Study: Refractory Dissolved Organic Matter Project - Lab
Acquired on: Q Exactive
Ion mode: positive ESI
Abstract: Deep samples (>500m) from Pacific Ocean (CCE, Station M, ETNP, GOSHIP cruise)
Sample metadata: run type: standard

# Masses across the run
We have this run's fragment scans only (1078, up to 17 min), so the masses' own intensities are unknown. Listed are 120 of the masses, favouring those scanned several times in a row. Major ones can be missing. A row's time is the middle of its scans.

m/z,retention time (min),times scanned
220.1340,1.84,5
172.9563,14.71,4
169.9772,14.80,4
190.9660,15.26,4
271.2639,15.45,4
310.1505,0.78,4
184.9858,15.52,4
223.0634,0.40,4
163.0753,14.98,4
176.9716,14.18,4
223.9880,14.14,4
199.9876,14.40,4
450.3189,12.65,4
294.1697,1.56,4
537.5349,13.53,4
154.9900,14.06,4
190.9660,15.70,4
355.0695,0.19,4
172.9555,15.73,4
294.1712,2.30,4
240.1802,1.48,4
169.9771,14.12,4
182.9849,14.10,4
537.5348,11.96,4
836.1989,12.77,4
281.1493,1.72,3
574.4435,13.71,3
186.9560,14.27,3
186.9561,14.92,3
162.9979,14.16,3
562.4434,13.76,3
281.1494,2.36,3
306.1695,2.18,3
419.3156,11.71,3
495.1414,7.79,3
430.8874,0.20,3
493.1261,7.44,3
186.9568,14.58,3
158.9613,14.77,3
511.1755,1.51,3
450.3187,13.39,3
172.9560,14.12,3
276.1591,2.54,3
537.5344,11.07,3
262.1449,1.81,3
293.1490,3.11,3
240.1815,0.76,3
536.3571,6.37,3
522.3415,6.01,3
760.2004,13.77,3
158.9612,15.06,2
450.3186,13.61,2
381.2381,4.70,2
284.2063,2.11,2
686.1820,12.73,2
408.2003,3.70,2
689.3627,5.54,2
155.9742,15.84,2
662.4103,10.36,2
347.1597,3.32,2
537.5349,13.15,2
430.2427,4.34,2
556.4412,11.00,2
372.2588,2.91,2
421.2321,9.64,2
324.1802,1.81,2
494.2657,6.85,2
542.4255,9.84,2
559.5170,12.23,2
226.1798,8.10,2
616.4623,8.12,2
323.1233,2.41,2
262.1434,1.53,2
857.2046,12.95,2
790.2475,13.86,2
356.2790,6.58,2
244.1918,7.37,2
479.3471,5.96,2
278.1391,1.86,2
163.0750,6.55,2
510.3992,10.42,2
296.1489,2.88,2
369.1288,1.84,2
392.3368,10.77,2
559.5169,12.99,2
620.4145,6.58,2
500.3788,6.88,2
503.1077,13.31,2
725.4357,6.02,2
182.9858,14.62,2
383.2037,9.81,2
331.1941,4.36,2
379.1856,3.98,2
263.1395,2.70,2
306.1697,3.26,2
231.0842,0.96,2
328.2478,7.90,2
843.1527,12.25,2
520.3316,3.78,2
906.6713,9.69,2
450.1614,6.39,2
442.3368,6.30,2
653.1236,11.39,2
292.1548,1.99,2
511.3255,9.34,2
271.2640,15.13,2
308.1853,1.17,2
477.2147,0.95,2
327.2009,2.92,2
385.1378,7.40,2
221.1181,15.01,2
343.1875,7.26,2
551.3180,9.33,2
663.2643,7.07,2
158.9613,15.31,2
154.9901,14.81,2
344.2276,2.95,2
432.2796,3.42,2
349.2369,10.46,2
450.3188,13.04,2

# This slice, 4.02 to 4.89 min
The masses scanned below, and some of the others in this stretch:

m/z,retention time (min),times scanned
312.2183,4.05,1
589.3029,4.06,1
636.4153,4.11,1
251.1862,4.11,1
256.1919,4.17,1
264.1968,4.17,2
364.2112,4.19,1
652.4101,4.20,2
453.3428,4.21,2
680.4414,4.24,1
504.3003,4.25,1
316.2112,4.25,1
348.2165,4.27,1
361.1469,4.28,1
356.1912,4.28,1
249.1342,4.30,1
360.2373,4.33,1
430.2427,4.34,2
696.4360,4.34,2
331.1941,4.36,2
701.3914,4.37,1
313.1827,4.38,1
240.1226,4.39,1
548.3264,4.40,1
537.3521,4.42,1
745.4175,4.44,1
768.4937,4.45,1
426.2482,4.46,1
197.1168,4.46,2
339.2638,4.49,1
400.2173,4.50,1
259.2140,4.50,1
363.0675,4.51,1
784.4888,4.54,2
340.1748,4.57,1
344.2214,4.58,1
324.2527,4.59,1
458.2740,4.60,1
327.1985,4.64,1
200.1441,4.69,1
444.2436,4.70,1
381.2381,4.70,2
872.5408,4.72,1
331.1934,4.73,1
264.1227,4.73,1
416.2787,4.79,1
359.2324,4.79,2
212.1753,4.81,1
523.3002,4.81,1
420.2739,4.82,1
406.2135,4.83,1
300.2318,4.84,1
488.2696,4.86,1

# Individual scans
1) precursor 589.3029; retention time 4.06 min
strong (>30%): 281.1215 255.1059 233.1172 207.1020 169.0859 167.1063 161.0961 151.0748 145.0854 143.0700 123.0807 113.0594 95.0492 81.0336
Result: Fragments with one fitting formula: 169.0859 C9H13O3+, 167.1063 C10H15O2+, 145.0854 C7H13O3+, 143.0700 C7H11O3+, 123.0807 C8H11O+, 113.0594 C6H9O2+, 95.0492 C6H7O+, 81.0336 C5H5O+.

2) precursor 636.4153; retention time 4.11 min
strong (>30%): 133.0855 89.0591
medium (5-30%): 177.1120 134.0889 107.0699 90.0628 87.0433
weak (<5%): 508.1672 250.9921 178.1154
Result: Likely formula C28H58O14 ([M+NH4]+, ion C28H62NO14+).
Candidates for C28H58O14 [M+NH4]+, with the chance of each: 0.19 CCOCCOCCOCCOCCOCCOCCOCCOCCOCCOCCOCCOCCOCCO; 0.13 OCCOCCOCCOCCOCCOCCOCCCCOCCOCCOCCOCCOCCOCCO (in silico); 0.68 other
Fragment ions: 87.0433 C4H7O2+; 89.0591 C4H9O2+; 107.0699 C4H11O3+; 133.0855 C6H13O3+; 177.1120 C8H17O4+

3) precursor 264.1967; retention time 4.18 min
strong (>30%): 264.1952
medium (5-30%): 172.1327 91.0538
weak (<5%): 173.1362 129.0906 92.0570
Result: Likely formula C16H26NO2 ([M]+, ion C16H26NO2+).
Candidates, with the chance of each: 0.21 COC(=O)CCCCC[N+](C)(C)Cc1ccccc1 as [M]+ (in silico); 0.09 methyl 6-[benzyl(ethyl)amino]hexanoate, CCN(CCCCCC(=O)OC)Cc1ccccc1 as [M+H]+; 0.70 other
Fragment ions: 91.0538 C7H7+; 129.0906 C7H13O2+; 172.1327 C9H18NO2+ loss of C7H8; 264.1952 C16H26NO2+ (precursor)

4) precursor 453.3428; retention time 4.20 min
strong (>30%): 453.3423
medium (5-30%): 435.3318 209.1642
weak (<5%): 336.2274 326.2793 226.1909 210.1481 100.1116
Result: Composition C24H45N4O4+; not identified further. Class: Lactams.
Fragment ions: 100.1116 C6H14N+; 209.1642 C12H21N2O+; 210.1481 C12H20NO2+; 226.1909 C12H24N3O+; 326.2793 C18H36N3O2+; 336.2274 C18H30N3O3+; 435.3318 C24H43N4O3+ loss of H2O; 453.3423 C24H45N4O4+ (precursor)

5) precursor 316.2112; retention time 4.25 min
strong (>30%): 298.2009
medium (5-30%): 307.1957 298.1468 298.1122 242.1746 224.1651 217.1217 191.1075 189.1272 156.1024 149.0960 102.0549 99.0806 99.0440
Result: Composition C16H30NO5+; not identified further.
Fragment ions: 99.0440 C5H7O2+; 99.0806 C6H11O+; 102.0549 C4H8NO2+; 149.0960 C10H13O+; 156.1024 C8H14NO2+; 189.1272 C13H17O+; 217.1217 C14H17O2+; 242.1746 C13H24NO3+ loss of C3H6O2; 298.2009 C16H28NO4+ loss of H2O

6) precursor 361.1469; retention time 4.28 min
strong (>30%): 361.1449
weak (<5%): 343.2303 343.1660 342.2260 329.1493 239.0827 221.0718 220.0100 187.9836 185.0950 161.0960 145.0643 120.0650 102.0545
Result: Fragments with one fitting formula: 120.0650 C4H10NO3+, 102.0545 C4H8NO2+.

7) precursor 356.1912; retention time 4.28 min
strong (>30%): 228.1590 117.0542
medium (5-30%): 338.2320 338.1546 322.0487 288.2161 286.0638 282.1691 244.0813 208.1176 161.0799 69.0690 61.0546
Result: Fragments with one fitting formula: 117.0542 C5H9O3+. Formula candidates: C14H30NO9+, score 0.42.

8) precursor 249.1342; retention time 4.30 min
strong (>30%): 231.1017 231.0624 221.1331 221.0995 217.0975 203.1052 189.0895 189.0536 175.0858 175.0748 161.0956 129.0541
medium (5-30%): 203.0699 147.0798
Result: Fragments with one fitting formula: 129.0541 C6H9O3+.

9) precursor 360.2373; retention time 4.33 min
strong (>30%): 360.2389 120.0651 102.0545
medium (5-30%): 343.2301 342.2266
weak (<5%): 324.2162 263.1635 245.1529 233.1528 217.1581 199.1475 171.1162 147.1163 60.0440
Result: Likely formula C18H33NO6 ([M+H]+, ion C18H34NO6+).
Fragment ions: 60.0440 C2H6NO+; 102.0545 C4H8NO2+; 120.0651 C4H10NO3+; 147.1163 C11H15+; 171.1162 C13H15+; 199.1475 C15H19+; 217.1581 C15H21O+; 233.1528 C15H21O2+; 245.1529 C16H21O2+; 263.1635 C16H23O3+; 324.2162 C18H30NO4+ loss of 2 H2O; 342.2266 C18H32NO5+ loss of H2O; 360.2389 C18H34NO6+ (precursor)

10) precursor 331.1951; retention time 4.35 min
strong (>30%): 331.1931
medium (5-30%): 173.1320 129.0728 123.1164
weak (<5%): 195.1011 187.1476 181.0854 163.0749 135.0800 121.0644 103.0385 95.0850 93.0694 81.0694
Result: Fragments with one fitting formula: 123.1164 C9H15+, 121.0644 C8H9O+, 103.0385 C4H7O3+, 95.0850 C7H11+, 93.0694 C7H9+, 81.0694 C6H9+.

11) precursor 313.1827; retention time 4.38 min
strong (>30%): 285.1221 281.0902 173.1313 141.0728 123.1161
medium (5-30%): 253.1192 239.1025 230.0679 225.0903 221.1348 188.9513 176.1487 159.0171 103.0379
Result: Fragments with one fitting formula: 123.1161 C9H15+.

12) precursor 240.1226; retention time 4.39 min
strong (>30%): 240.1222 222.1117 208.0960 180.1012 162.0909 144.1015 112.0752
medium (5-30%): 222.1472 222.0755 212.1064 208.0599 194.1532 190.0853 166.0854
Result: Composition C12H18NO4+; not identified further.
Fragment ions: 112.0752 C6H10NO+; 144.1015 C7H14NO2+ loss of C5H4O2; 162.0909 C10H12NO+ loss of C2H6O3; 166.0854 C9H12NO2+ loss of C3H6O2; 180.1012 C10H14NO2+ loss of C2H4O2; 190.0853 C11H12NO2+; 208.0960 C11H14NO3+ loss of CH4O; 222.1117 C12H16NO3+ loss of H2O; 240.1222 C12H18NO4+ (precursor)

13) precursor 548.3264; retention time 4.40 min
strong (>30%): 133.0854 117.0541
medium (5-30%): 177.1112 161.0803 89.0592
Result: [M+NH4]+ of C23H46O13, probably COC(=O)COCCOCCOCCOCCOCCOCCOCCOCCOCCOCCO.
Candidates for C23H46O13 [M+NH4]+, with the chance of each: 0.73 COC(=O)COCCOCCOCCOCCOCCOCCOCCOCCOCCOCCO; 0.04 O=C(O)CCOCCOCCOCCOCCOCCOCCOCCOCCOCCOCCO; 0.23 other
Fragment ions: 89.0592 C4H9O2+ from *CCOCCO; 117.0541 C5H9O3+; 133.0854 C6H13O3+ from *CCOCCOCCO; 161.0803 C7H13O4+; 177.1112 C8H17O4+ from *CCOCCOCCOCCO

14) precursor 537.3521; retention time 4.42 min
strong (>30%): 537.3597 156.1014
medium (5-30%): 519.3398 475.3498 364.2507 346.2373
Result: Tentative composition C29H49N2O7+.
Fragment ions: 156.1014 C8H14NO2+; 346.2373 C21H32NO3+; 475.3498 C28H47N2O4+ loss of CH2O3; 519.3398 C29H47N2O6+ loss of H2O

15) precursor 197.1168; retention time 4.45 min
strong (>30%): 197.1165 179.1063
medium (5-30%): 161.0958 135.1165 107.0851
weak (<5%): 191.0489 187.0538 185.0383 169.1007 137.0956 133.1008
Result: Level 2: Loliolide | C11H16O3 | [M+H]+ | CC1(C)CC(O)CC2(C)OC(=O)C=C12.
Fragment ions: 107.0851 C8H11+ loss of C3H6O3; 133.1008 C10H13+ loss of CH2O2 + H2O; 135.1165 C10H15+ loss of CH2O3; 137.0956 C9H13O+ loss of C2H4O2; 161.0958 C11H13O+ loss of 2 H2O; 179.1063 C11H15O2+ loss of H2O; 197.1165 C11H17O3+ (precursor)

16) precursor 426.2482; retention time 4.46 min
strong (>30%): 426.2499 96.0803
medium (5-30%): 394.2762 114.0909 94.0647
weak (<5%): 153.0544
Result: Formula candidates: C22H36NO7+, score 0.94. If right, neutral C22H35NO7, [M+H]+. Assuming C22H36NO7+: assigned product ions: 153.0544 C8H9O3+, 114.0909 C6H12NO+, 96.0803 C6H10N+, 94.0647 C6H8N+.

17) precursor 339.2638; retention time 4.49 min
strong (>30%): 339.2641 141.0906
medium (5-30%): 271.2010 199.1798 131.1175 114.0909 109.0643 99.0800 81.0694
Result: Likely formula C19H34N2O3 ([M+H]+, ion C19H35N2O3+).
Fragment ions: 81.0694 C6H9+; 99.0800 C6H11O+; 109.0643 C7H9O+; 114.0909 C6H12NO+; 131.1175 C6H15N2O+; 141.0906 C8H13O2+; 199.1798 C11H23N2O+; 271.2010 C14H27N2O3+ loss of C5H8; 339.2641 C19H35N2O3+ (precursor)

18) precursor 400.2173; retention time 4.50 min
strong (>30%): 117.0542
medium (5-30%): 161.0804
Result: Likely formula C16H30O10 ([M+NH4]+, ion C16H34NO10+).
Candidates for C16H30O10 [M+NH4]+, with the chance of each: 0.47 COC(=O)COCCOCCOCCOCCOCCOCC(=O)OC; 0.04 O=C(O)CCOCCOCCOCCOCCOCCOCCC(=O)O; 0.49 other
Fragment ions: 117.0542 C5H9O3+; 161.0804 C7H13O4+

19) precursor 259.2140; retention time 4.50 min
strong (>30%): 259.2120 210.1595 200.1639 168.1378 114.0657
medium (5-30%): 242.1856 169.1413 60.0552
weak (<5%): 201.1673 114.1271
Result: Likely formula C12H26N4O2 ([M+H]+, ion C12H27N4O2+).
Fragment ions: 114.0657 C4H8N3O+; 114.1271 C7H16N+; 168.1378 C10H18NO+ loss of C2H9N3O; 200.1639 C11H22NO2+ loss of CH5N3; 210.1595 C11H20N3O+; 242.1856 C12H24N3O2+ loss of NH3; 259.2120 C12H27N4O2+ (precursor)

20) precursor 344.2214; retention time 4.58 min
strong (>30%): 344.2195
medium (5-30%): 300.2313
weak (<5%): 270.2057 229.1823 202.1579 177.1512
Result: Composition C21H30NO3+; not identified further.
Fragment ions: 202.1579 C14H20N+; 300.2313 C20H30NO+ loss of CO2; 344.2195 C21H30NO3+ (precursor)

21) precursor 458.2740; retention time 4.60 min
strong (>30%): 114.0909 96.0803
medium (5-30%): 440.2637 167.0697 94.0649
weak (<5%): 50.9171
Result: C23H40NO8+ fits the precursor's mass; [M+H]+ of C23H39NO8. Structure not assigned.
Fragment ions: 94.0649 C6H8N+; 96.0803 C6H10N+; 114.0909 C6H12NO+; 167.0697 C9H11O3+; 440.2637 C23H38NO7+ loss of H2O

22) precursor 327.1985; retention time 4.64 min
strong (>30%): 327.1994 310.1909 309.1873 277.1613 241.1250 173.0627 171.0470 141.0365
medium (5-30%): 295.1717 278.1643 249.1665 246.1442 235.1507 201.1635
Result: Composition C18H31O3S+; not identified further.
Fragment ions: 141.0365 C7H9OS+; 171.0470 C8H11O2S+; 173.0627 C8H13O2S+; 201.1635 C15H21+; 235.1507 C15H23S+ loss of C3H8O3; 241.1250 C13H21O2S+ loss of C5H10O; 249.1665 C16H25S+ loss of C2H6O3; 277.1613 C17H25OS+; 295.1717 C17H27O2S+ loss of CH4O; 309.1873 C18H29O2S+ loss of H2O; 327.1994 C18H31O3S+ (precursor)

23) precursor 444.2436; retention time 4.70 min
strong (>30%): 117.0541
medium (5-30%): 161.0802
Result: Likely formula C18H34O11 ([M+NH4]+, ion C18H38NO11+).
Candidates for C18H34O11 [M+NH4]+, with the chance of each: 0.46 COC(=O)COCCOCCOCCOCCOCCOCCOCC(=O)OC; 0.05 O=C(O)CCOCCOCCOCCOCCOCCOCCOCCC(=O)O; 0.49 other
Fragment ions: 117.0541 C5H9O3+; 161.0802 C7H13O4+

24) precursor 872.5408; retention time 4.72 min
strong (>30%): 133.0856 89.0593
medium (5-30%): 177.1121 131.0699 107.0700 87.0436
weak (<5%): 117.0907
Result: [M+NH4]+ of C38H78O20, probably OCCOCCOCCOCCOCCOCCOCCOCCOCCOCCOCCOCCOCCOCCOCCOCCOCCOCCOCCO.
Candidates for C38H78O20 [M+NH4]+, with the chance of each: 0.73 OCCOCCOCCOCCOCCOCCOCCOCCOCCOCCOCCOCCOCCOCCOCCOCCOCCOCCOCCO; 0.27 other
Fragment ions: 87.0436 C4H7O2+; 89.0593 C4H9O2+ from *CCOCCO; 107.0700 C4H11O3+ from *OCCOCCO; 117.0907 C6H13O2+; 131.0699 C6H11O3+; 133.0856 C6H13O3+ from *CCOCCOCCO; 177.1121 C8H17O4+ from *CCOCCOCCOCCO

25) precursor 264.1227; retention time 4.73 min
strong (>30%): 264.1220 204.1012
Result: Composition C14H18NO4+; not identified further.
Fragment ions: 204.1012 C12H14NO2+ loss of C2H4O2; 264.1220 C14H18NO4+ (precursor)

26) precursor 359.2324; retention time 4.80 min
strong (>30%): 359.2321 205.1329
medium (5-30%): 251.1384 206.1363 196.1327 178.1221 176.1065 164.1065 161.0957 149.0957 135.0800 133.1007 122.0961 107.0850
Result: Composition C21H31N2O3+; not identified further.
Fragment ions: 107.0850 C8H11+; 122.0961 C8H12N+; 133.1007 C10H13+; 135.0800 C9H11O+; 149.0957 C10H13O+; 161.0957 C11H13O+; 164.1065 C10H14NO+; 176.1065 C11H14NO+; 178.1221 C11H16NO+; 196.1327 C11H18NO2+; 205.1329 C12H17N2O+; 251.1384 C13H19N2O3+; 359.2321 C21H31N2O3+ (precursor)

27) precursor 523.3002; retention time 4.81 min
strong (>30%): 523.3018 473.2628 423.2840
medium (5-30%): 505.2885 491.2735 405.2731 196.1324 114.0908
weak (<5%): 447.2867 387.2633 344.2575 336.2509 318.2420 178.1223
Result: Tentative composition C27H43N2O8+.
Fragment ions: 114.0908 C6H12NO+; 178.1223 C11H16NO+; 196.1324 C11H18NO2+; 318.2420 C20H32NO2+; 344.2575 C22H34NO2+; 387.2633 C23H35N2O3+; 405.2731 C23H37N2O4+; 423.2840 C23H39N2O5+; 473.2628 C26H37N2O6+; 491.2735 C26H39N2O7+ loss of CH4O; 505.2885 C27H41N2O7+ loss of H2O; 523.3018 C27H43N2O8+ (precursor)

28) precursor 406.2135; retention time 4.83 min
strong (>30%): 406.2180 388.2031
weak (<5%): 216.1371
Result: Mass differences fit H2O to 388.2031. Formula candidates: C21H29FN3O4+, score 0.11.

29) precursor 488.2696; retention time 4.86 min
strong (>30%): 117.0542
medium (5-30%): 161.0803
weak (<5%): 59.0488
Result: Likely formula C20H38O12 ([M+NH4]+, ion C20H42NO12+).
Candidates for C20H38O12 [M+NH4]+, with the chance of each: 0.46 COC(=O)COCCOCCOCCOCCOCCOCCOCCOCC(=O)OC; 0.08 O=C(O)CCOCCOCCOCCOCCOCCOCCOCCOCCC(=O)O; 0.46 other
Fragment ions: 59.0488 C3H7O+; 117.0542 C5H9O3+; 161.0803 C7H13O4+

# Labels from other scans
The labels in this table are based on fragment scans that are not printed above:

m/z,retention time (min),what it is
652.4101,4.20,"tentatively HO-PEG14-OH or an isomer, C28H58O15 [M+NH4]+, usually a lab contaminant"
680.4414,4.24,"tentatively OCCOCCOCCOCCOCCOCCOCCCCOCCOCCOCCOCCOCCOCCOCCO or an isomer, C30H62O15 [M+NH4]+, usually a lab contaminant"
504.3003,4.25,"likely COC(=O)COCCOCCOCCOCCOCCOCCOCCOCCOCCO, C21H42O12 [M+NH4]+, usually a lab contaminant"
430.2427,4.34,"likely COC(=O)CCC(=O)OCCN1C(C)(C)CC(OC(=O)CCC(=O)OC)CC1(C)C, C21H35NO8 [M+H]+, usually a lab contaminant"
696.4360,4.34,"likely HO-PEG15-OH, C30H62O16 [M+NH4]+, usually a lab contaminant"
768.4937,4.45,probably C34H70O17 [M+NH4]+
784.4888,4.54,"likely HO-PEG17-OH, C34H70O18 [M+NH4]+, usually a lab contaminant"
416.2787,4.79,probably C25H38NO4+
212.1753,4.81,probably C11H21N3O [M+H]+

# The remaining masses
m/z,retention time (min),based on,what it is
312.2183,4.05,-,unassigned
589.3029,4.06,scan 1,unassigned
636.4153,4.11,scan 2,probably C28H58O14 [M+NH4]+
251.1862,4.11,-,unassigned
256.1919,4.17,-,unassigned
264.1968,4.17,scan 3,probably C16H26NO2 [M]+
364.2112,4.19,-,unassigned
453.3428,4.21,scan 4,C24H45N4O4+
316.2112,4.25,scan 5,C16H30NO5+
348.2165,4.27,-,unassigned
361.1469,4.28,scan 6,unassigned
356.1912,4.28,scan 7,unassigned
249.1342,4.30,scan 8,unassigned
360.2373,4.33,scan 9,probably C18H33NO6 [M+H]+
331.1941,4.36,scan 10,unassigned
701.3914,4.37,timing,"probably [M+Na]+ of the molecule that gives 696.4360 (likely HO-PEG15-OH), usually a lab contaminant"
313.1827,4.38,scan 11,unassigned
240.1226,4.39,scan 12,C12H18NO4+
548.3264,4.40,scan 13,"likely COC(=O)COCCOCCOCCOCCOCCOCCOCCOCCOCCOCCO, C23H46O13 [M+NH4]+, usually a lab contaminant"
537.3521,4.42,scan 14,tentatively C29H49N2O7+
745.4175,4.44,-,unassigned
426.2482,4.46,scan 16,unassigned
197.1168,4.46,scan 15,"putatively Loliolide, C11H16O3 [M+H]+"
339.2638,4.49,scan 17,probably C19H34N2O3 [M+H]+
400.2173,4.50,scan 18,probably C16H30O10 [M+NH4]+
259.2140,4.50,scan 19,probably C12H26N4O2 [M+H]+
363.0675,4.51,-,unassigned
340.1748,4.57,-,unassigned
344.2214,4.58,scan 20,C21H30NO3+
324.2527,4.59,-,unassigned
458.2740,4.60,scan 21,probably C23H39NO8 [M+H]+
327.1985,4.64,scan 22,C18H31O3S+
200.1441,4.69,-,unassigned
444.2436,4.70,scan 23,probably C18H34O11 [M+NH4]+
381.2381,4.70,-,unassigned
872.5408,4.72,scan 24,"likely OCCOCCOCCOCCOCCOCCOCCOCCOCCOCCOCCOCCOCCOCCOCCOCCOCCOCCOCCO, C38H78O20 [M+NH4]+, usually a lab contaminant"
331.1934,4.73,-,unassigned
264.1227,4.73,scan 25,C14H18NO4+
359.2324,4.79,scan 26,C21H31N2O3+
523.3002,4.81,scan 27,tentatively C27H43N2O8+
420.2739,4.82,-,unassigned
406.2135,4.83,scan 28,unassigned
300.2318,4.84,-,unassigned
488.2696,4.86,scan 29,probably C20H38O12 [M+NH4]+

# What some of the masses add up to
- At 4.34 min, 2 masses probably come from one molecule, likely HO-PEG15-OH (C30H62O16), usually a lab contaminant: 696.4360 [M+NH4]+ and 701.3914 [M+Na]+.